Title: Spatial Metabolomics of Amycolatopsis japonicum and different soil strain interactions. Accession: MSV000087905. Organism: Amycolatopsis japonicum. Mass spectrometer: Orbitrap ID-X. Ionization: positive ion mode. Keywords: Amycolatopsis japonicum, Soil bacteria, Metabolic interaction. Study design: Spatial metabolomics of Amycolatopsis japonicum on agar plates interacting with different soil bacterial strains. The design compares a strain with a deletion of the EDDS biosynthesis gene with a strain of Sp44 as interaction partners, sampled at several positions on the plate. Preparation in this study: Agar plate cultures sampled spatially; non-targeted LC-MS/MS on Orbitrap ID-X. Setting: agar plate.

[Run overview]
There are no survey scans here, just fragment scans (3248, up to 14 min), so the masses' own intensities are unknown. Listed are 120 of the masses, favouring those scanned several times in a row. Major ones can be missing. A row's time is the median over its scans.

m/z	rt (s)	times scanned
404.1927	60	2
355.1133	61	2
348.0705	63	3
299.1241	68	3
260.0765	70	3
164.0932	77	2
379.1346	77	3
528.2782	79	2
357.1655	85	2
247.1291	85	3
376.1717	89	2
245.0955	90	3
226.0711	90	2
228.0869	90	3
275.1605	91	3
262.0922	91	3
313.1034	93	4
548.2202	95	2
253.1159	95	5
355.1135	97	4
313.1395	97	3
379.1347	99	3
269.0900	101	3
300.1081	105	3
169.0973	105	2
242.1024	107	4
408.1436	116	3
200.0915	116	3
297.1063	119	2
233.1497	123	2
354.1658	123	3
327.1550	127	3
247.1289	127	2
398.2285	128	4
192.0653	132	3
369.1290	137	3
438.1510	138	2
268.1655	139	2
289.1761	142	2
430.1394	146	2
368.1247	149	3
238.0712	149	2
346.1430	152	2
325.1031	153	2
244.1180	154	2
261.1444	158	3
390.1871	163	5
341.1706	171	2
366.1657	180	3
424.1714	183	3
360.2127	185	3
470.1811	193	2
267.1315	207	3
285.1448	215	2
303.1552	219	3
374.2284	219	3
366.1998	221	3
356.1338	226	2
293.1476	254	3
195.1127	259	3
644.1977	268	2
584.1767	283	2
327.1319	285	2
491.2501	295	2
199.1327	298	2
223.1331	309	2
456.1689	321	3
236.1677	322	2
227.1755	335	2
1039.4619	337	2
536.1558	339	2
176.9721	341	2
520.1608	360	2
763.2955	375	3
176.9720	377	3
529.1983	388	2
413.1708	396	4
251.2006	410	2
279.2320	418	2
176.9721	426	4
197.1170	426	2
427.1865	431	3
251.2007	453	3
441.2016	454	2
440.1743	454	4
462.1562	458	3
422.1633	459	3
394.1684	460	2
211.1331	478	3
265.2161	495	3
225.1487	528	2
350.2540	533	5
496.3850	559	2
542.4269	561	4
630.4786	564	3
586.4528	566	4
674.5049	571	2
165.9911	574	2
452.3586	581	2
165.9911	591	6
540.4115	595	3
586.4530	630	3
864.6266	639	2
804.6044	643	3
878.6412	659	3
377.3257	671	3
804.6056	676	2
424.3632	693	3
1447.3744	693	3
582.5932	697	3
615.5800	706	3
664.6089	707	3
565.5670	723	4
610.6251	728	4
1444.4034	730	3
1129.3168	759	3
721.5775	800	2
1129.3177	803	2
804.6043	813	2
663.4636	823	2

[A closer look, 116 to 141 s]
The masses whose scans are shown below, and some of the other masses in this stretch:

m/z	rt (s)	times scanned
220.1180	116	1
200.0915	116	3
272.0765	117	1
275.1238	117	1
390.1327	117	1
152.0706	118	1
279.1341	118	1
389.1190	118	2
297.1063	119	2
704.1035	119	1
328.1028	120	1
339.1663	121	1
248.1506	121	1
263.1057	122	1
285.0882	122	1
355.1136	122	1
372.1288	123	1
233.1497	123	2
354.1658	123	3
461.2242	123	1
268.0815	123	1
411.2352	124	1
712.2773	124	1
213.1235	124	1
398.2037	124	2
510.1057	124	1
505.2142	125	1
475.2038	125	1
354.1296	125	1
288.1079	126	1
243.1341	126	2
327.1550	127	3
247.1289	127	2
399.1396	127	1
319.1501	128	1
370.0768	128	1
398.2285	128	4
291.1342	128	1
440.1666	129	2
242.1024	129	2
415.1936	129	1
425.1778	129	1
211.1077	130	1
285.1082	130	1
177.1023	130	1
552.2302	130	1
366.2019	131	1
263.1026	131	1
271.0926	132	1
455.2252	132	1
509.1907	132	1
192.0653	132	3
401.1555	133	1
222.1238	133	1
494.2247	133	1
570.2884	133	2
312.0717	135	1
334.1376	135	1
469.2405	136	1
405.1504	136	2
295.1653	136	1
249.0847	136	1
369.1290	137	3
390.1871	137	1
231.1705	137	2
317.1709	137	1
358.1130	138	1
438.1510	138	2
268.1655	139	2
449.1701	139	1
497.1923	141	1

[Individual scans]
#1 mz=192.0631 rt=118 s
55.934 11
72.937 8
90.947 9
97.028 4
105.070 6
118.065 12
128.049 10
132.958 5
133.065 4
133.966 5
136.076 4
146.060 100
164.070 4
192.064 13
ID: C10H10NO3+; most likely C10H9NO3 as [M+H]+. No structure assigned. Confidence 0.79.

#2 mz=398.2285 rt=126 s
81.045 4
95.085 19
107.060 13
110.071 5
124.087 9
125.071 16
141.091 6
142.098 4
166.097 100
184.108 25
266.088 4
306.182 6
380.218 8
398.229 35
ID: C19H32N3O6+; most likely C19H31N3O6 as [M+H]+. No structure assigned. Confidence 0.99.

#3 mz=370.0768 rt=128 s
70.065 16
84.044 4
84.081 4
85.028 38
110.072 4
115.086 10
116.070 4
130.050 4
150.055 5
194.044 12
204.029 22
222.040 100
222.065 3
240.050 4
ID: Losses from the precursor: C6H8O6 to 194.044. By mass alone: 115.086 C5H11N2O+, 85.028 C4H5O2+, 70.065 C4H8N+. Commonly read as 70.065 (proline immonium), though other structures fit.

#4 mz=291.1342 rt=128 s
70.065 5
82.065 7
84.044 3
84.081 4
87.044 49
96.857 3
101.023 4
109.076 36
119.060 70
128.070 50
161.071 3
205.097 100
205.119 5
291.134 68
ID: Composition C15H19N2O4+; not identified further. Confidence 0.97.

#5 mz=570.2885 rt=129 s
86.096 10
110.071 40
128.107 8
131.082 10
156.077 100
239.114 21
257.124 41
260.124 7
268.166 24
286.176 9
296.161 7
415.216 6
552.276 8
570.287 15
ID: Fragments: 257.124 C10H17N4O4+, 156.077 C6H10N3O2+. C24H40N7O9+; most likely C24H39N7O9 as [M+H]+. No structure assigned. Confidence 0.98.

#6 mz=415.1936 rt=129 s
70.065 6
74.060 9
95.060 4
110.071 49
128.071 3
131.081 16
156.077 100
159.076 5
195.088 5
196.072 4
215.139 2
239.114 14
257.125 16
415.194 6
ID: C16H27N6O7+; most likely C16H26N6O7 as [M+H]+. No structure assigned. Confidence 1.00.
Chance of each structure for C16H26N6O7 [M+H]+: CC(NC(=O)C(N)CO)C(=O)NC(C(=O)NC(Cc1cnc[nH]1)C(=O)O)C(C)O (in silico) (0.16); something else (0.84)

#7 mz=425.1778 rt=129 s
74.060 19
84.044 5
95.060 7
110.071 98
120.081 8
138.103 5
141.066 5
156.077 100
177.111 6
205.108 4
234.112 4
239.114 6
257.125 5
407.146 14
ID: Fragment formulas: 239.114 C10H15N4O3+, 156.077 C6H10N3O2+, 120.081 C8H10N+, 110.071 C5H8N3+, 95.060 C5H7N2+, 74.060 C3H8NO+. Ion formula probably C17H25N6O7+. Confidence 0.58.

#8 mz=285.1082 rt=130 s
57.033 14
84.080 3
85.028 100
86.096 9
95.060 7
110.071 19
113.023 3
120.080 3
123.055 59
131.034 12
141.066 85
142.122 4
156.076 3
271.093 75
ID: Losses from the precursor: C6H10O5 to 123.055. By mass alone: 141.066 C6H9N2O2+, 123.055 C6H7N2O+, 85.028 C4H5O2+, 57.033 C3H5O+. Ranked ion formulas (unconfirmed): C12H17N2O6+ 0.72. If right, neutral C12H16N2O6, [M+H]+.

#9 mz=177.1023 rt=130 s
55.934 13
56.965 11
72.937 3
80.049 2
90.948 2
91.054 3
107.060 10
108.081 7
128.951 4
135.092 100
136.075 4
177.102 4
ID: C10H13N2O+; most likely C10H12N2O as [M+H]+. No structure assigned. Confidence 0.98.
Chance of each structure for C10H12N2O [M+H]+: 4-Methyl-1,3,4,5-tetrahydro-2H-1,5-benzodiazepin-2-one, CC1CC(=O)Nc2ccccc2N1 (0.12); something else (0.88)

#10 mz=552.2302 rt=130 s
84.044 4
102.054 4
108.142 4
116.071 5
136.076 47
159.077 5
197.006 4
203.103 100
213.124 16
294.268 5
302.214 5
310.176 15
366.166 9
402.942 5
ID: Tentatively CC(NC(=O)C(N)CC(=O)O)C(=O)NC(Cc1ccc(O)cc1)C(=O)N1CCCC1C(=O)NC(CO)C(=O)O or a related isomer (C24H33N5O10, [M+H]+). Confidence 0.51.

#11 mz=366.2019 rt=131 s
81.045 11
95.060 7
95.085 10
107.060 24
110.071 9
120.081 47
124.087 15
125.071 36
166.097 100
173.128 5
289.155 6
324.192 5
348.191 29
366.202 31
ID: Losses from the precursor: H2O to 348.191. Ion formula probably C18H28N3O5+. This scan alone may not settle the call. Confidence 0.76.
Chance of each structure for C18H27N3O5 [M+H]+: Phe-Thr-Val, CC(C)C(NC(=O)C(NC(=O)C(N)Cc1ccccc1)C(C)O)C(=O)O (0.14); Phe-Ile-Ser, CCC(C)C(NC(=O)C(N)Cc1ccccc1)C(=O)NC(CO)C(=O)O (0.07); Phe-Ser-Ile, CCC(C)C(NC(=O)C(CO)NC(=O)C(N)Cc1ccccc1)C(=O)O (0.05); Phe-Leu-Ser, CC(C)CC(NC(=O)C(N)Cc1ccccc1)C(=O)NC(CO)C(=O)O (0.05); Ser-Phe-Leu, CC(C)CC(NC(=O)C(Cc1ccccc1)NC(=O)C(N)CO)C(=O)O (0.04); something else (0.65)

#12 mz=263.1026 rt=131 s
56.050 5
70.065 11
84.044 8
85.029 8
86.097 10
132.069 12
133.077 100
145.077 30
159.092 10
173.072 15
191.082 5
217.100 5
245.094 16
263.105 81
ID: By mass alone: 85.029 C4H5O2+, 84.044 C4H6NO+, 70.065 C4H8N+, 56.050 C3H6N+.

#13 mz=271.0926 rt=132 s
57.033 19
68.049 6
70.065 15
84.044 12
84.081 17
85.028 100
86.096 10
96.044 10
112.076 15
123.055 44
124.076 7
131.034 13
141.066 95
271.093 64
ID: Fragment formulas: 141.066 C6H9N2O2+, 85.028 C4H5O2+. Composition C11H15N2O6+; not identified further. Confidence 0.96.

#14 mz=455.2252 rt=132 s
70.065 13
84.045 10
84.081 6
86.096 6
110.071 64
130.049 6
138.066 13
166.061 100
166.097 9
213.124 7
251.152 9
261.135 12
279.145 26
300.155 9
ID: Assigned product ions: 279.145 C13H19N4O3+, 166.061 C7H8N3O2+, 110.071 C5H8N3+, 70.065 C4H8N+. C19H31N6O7+; most likely C19H30N6O7 as [M+H]+. No structure assigned. Confidence 0.97. Class: Polypeptides.

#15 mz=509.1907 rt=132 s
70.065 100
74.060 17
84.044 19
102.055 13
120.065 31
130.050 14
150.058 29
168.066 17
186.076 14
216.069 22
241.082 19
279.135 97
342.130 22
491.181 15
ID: C19H33N4O10S+; most likely C19H32N4O10S as [M+H]+. No structure assigned. Confidence 0.91.

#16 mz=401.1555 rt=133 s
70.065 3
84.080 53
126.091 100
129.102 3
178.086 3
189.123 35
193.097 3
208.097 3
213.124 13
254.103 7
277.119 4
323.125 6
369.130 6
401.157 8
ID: By mass alone: 126.091 C7H12NO+, 84.080 C5H10N+. Commonly read as 84.080 (lysine or pipecolate immonium), though other structures fit.

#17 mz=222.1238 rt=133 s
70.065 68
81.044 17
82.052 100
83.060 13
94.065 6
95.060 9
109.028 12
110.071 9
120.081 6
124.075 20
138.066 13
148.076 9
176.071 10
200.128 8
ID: Assigned product ions: 124.075 C7H10NO+, 81.044 C4H5N2+, 70.065 C4H8N+. Ion formula probably C11H16N3O2+. Confidence 0.59.

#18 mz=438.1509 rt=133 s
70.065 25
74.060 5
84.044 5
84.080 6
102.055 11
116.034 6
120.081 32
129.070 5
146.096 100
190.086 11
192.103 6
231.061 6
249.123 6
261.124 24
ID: By mass alone: 146.096 C10H12N+, 120.081 C8H10N+, 116.034 C4H6NO3+, 102.055 C4H8NO2+, 70.065 C4H8N+. Commonly read as 120.081 (phenylalanine immonium), 70.065 (proline immonium), though other structures fit. Ranked ion formulas (unconfirmed): C19H24N3O9+ 0.78. If right, neutral C19H23N3O9, [M+H]+.

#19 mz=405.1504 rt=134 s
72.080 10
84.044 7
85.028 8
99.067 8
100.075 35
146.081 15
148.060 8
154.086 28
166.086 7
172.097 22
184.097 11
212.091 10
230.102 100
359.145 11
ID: C16H25N2O10+; most likely C16H24N2O10 as [M+H]+. No structure assigned. Confidence 0.83.

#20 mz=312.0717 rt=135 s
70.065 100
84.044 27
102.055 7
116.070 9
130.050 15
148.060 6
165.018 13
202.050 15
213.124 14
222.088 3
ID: C13H14NO8+; most likely C13H13NO8 as [M+H]+. No structure assigned. Confidence 0.98. Class: Carboxylic acids and derivatives.

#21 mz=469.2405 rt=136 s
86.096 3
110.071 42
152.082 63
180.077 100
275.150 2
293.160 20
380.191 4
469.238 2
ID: C20H33N6O7+; most likely C20H32N6O7 as [M+H]+. No structure assigned. Confidence 0.99. Class: Polypeptides.
Chance of each structure for C20H32N6O7 [M+H]+: CC(=O)NC(Cc1cnc[nH]1)C(=O)NC(CC(C)C)C(=O)NC(CO)C(=O)NC(C)C(=O)O (in silico) (0.12); something else (0.88)

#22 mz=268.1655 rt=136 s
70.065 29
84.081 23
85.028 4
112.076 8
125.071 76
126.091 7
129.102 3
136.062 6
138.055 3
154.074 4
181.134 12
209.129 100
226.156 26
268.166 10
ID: Assigned ions: 209.129 C11H17N2O2+, 125.071 C6H9N2O+, 70.065 C4H8N+. C13H22N3O3+; most likely C13H21N3O3 as [M+H]+. No structure assigned. Confidence 0.90.
Chance of each structure for C13H21N3O3 [M+H]+: CC(=O)NCCCCC1NC(=O)C2CCCN2C1=O (in silico) (0.21); something else (0.79)

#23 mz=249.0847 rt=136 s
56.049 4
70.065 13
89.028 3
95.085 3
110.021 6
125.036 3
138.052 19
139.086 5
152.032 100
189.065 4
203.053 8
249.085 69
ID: Fragments: 152.032 C5H7NNaO3+, 138.052 C5H9NNaO2+. C10H14N2NaO4+; most likely C10H14N2O4 as [M+Na]+. No structure assigned. Confidence 0.94. Class: Carboxylic acids and derivatives.
Chance of each structure for C10H14N2O4 [M+Na]+: C=C(NC(C)=O)C(=O)N1CCCC1C(=O)O (in silico) (0.12); PyroGlu-Pro, O=C1CCC(C(=O)N2CCCC2C(=O)O)N1 (0.06); CC1NC(C(=O)N2CCCC2C(=O)O)=CO1 (0.04); something else (0.78)

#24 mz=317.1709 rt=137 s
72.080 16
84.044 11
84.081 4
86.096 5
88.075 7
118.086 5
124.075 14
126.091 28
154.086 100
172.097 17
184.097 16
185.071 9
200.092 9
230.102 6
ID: C14H25N2O6+; most likely C14H24N2O6 as [M+H]+. No structure assigned. Confidence 0.95.

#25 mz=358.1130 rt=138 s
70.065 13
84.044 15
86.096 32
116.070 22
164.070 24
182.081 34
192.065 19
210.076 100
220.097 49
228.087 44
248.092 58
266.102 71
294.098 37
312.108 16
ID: Fragments: 266.102 C13H16NO5+, 248.092 C13H14NO4+, 210.076 C10H12NO4+. C15H20NO9+; most likely C15H19NO9 as [M+H]+. No structure assigned. Confidence 0.85.

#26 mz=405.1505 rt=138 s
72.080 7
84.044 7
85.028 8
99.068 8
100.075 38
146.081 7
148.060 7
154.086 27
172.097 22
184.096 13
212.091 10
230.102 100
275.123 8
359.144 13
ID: C16H25N2O10+; most likely C16H24N2O10 as [M+H]+. No structure assigned. Confidence 0.83.

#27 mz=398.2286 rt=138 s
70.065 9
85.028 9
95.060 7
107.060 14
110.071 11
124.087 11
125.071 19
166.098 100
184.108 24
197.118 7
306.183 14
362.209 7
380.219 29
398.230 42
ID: C19H32N3O6+; most likely C19H31N3O6 as [M+H]+. No structure assigned. Confidence 0.96.

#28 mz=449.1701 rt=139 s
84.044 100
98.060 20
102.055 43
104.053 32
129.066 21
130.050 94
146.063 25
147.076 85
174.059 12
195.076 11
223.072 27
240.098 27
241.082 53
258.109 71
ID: Assigned product ions: 147.076 C5H11N2O3+, 130.050 C5H8NO3+, 84.044 C4H6NO+. C17H29N4O8S+; most likely C17H28N4O8S as [M+H]+. No structure assigned. Confidence 0.99. Class: Polypeptides.
Chance of each structure for C17H28N4O8S [M+H]+: CSCCC(NC(C)=O)C(=O)NC(CCC(=O)O)C(=O)NC(CCC(N)=O)C(=O)O (in silico) (0.10); something else (0.90)

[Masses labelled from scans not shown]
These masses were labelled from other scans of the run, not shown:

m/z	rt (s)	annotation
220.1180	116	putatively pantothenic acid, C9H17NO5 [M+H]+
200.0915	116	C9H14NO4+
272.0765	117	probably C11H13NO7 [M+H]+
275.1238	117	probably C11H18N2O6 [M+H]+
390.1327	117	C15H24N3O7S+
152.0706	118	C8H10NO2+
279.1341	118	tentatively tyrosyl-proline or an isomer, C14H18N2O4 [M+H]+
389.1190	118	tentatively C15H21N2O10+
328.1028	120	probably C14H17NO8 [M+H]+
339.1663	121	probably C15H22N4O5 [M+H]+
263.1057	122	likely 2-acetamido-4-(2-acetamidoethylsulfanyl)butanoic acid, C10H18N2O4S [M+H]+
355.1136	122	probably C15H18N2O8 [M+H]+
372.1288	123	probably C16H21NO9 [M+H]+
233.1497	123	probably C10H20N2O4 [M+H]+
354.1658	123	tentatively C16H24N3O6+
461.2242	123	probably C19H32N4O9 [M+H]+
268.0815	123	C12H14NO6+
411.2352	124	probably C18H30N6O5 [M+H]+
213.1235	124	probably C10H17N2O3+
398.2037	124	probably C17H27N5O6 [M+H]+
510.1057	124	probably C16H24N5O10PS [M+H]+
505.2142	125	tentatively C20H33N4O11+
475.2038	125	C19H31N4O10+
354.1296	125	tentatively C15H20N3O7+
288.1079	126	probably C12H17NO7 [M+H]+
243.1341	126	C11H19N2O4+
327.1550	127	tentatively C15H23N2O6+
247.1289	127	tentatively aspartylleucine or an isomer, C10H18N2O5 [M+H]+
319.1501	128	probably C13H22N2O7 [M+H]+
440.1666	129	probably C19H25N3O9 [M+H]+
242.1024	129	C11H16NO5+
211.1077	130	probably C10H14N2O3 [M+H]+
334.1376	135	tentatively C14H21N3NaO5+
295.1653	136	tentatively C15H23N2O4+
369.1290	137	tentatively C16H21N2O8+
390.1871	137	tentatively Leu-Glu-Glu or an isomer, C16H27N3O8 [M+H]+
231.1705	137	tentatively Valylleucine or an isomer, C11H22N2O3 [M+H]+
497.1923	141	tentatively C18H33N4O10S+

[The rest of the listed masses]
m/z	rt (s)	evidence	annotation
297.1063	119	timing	probably [M+Na]+ of the molecule that gives 275.1238 (C11H18N2O6)
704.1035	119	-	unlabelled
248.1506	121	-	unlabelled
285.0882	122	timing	probably [M+Na]+ of the molecule that gives 263.1057 (C10H18N2O4S)
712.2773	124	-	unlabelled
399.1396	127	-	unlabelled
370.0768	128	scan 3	unlabelled
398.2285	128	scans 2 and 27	probably C19H31N3O6 [M+H]+
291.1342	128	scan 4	C15H19N2O4+
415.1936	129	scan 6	probably C16H26N6O7 [M+H]+
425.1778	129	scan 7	tentatively C17H25N6O7+
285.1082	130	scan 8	unlabelled
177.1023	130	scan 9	probably C10H12N2O [M+H]+
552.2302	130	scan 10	tentatively CC(NC(=O)C(N)CC(=O)O)C(=O)NC(Cc1ccc(O)cc1)C(=O)N1CCCC1C(=O)NC(CO)C(=O)O or an isomer, C24H33N5O10 [M+H]+
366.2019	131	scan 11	tentatively C18H28N3O5+
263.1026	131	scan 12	unlabelled
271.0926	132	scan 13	C11H15N2O6+
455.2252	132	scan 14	probably C19H30N6O7 [M+H]+
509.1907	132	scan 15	probably C19H32N4O10S [M+H]+
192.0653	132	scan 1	probably C10H9NO3 [M+H]+
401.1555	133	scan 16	unlabelled
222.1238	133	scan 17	tentatively C11H16N3O2+
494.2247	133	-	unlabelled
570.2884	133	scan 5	probably C24H39N7O9 [M+H]+
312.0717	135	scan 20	probably C13H13NO8 [M+H]+
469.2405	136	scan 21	probably C20H32N6O7 [M+H]+
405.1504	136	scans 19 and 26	probably C16H24N2O10 [M+H]+
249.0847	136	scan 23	probably C10H14N2O4 [M+Na]+
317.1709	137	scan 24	probably C14H24N2O6 [M+H]+
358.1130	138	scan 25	probably C15H19NO9 [M+H]+
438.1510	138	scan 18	unlabelled
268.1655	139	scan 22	probably C13H21N3O3 [M+H]+
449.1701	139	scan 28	probably C17H28N4O8S [M+H]+

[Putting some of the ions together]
- At 117 s, 2 masses probably come from one molecule, C11H18N2O6: 275.1238 [M+H]+ and 297.1063 [M+Na]+.
- At 122 s, 2 masses probably come from one molecule, likely 2-acetamido-4-(2-acetamidoethylsulfanyl)butanoic acid (C10H18N2O4S): 263.1057 [M+H]+ and 285.0882 [M+Na]+.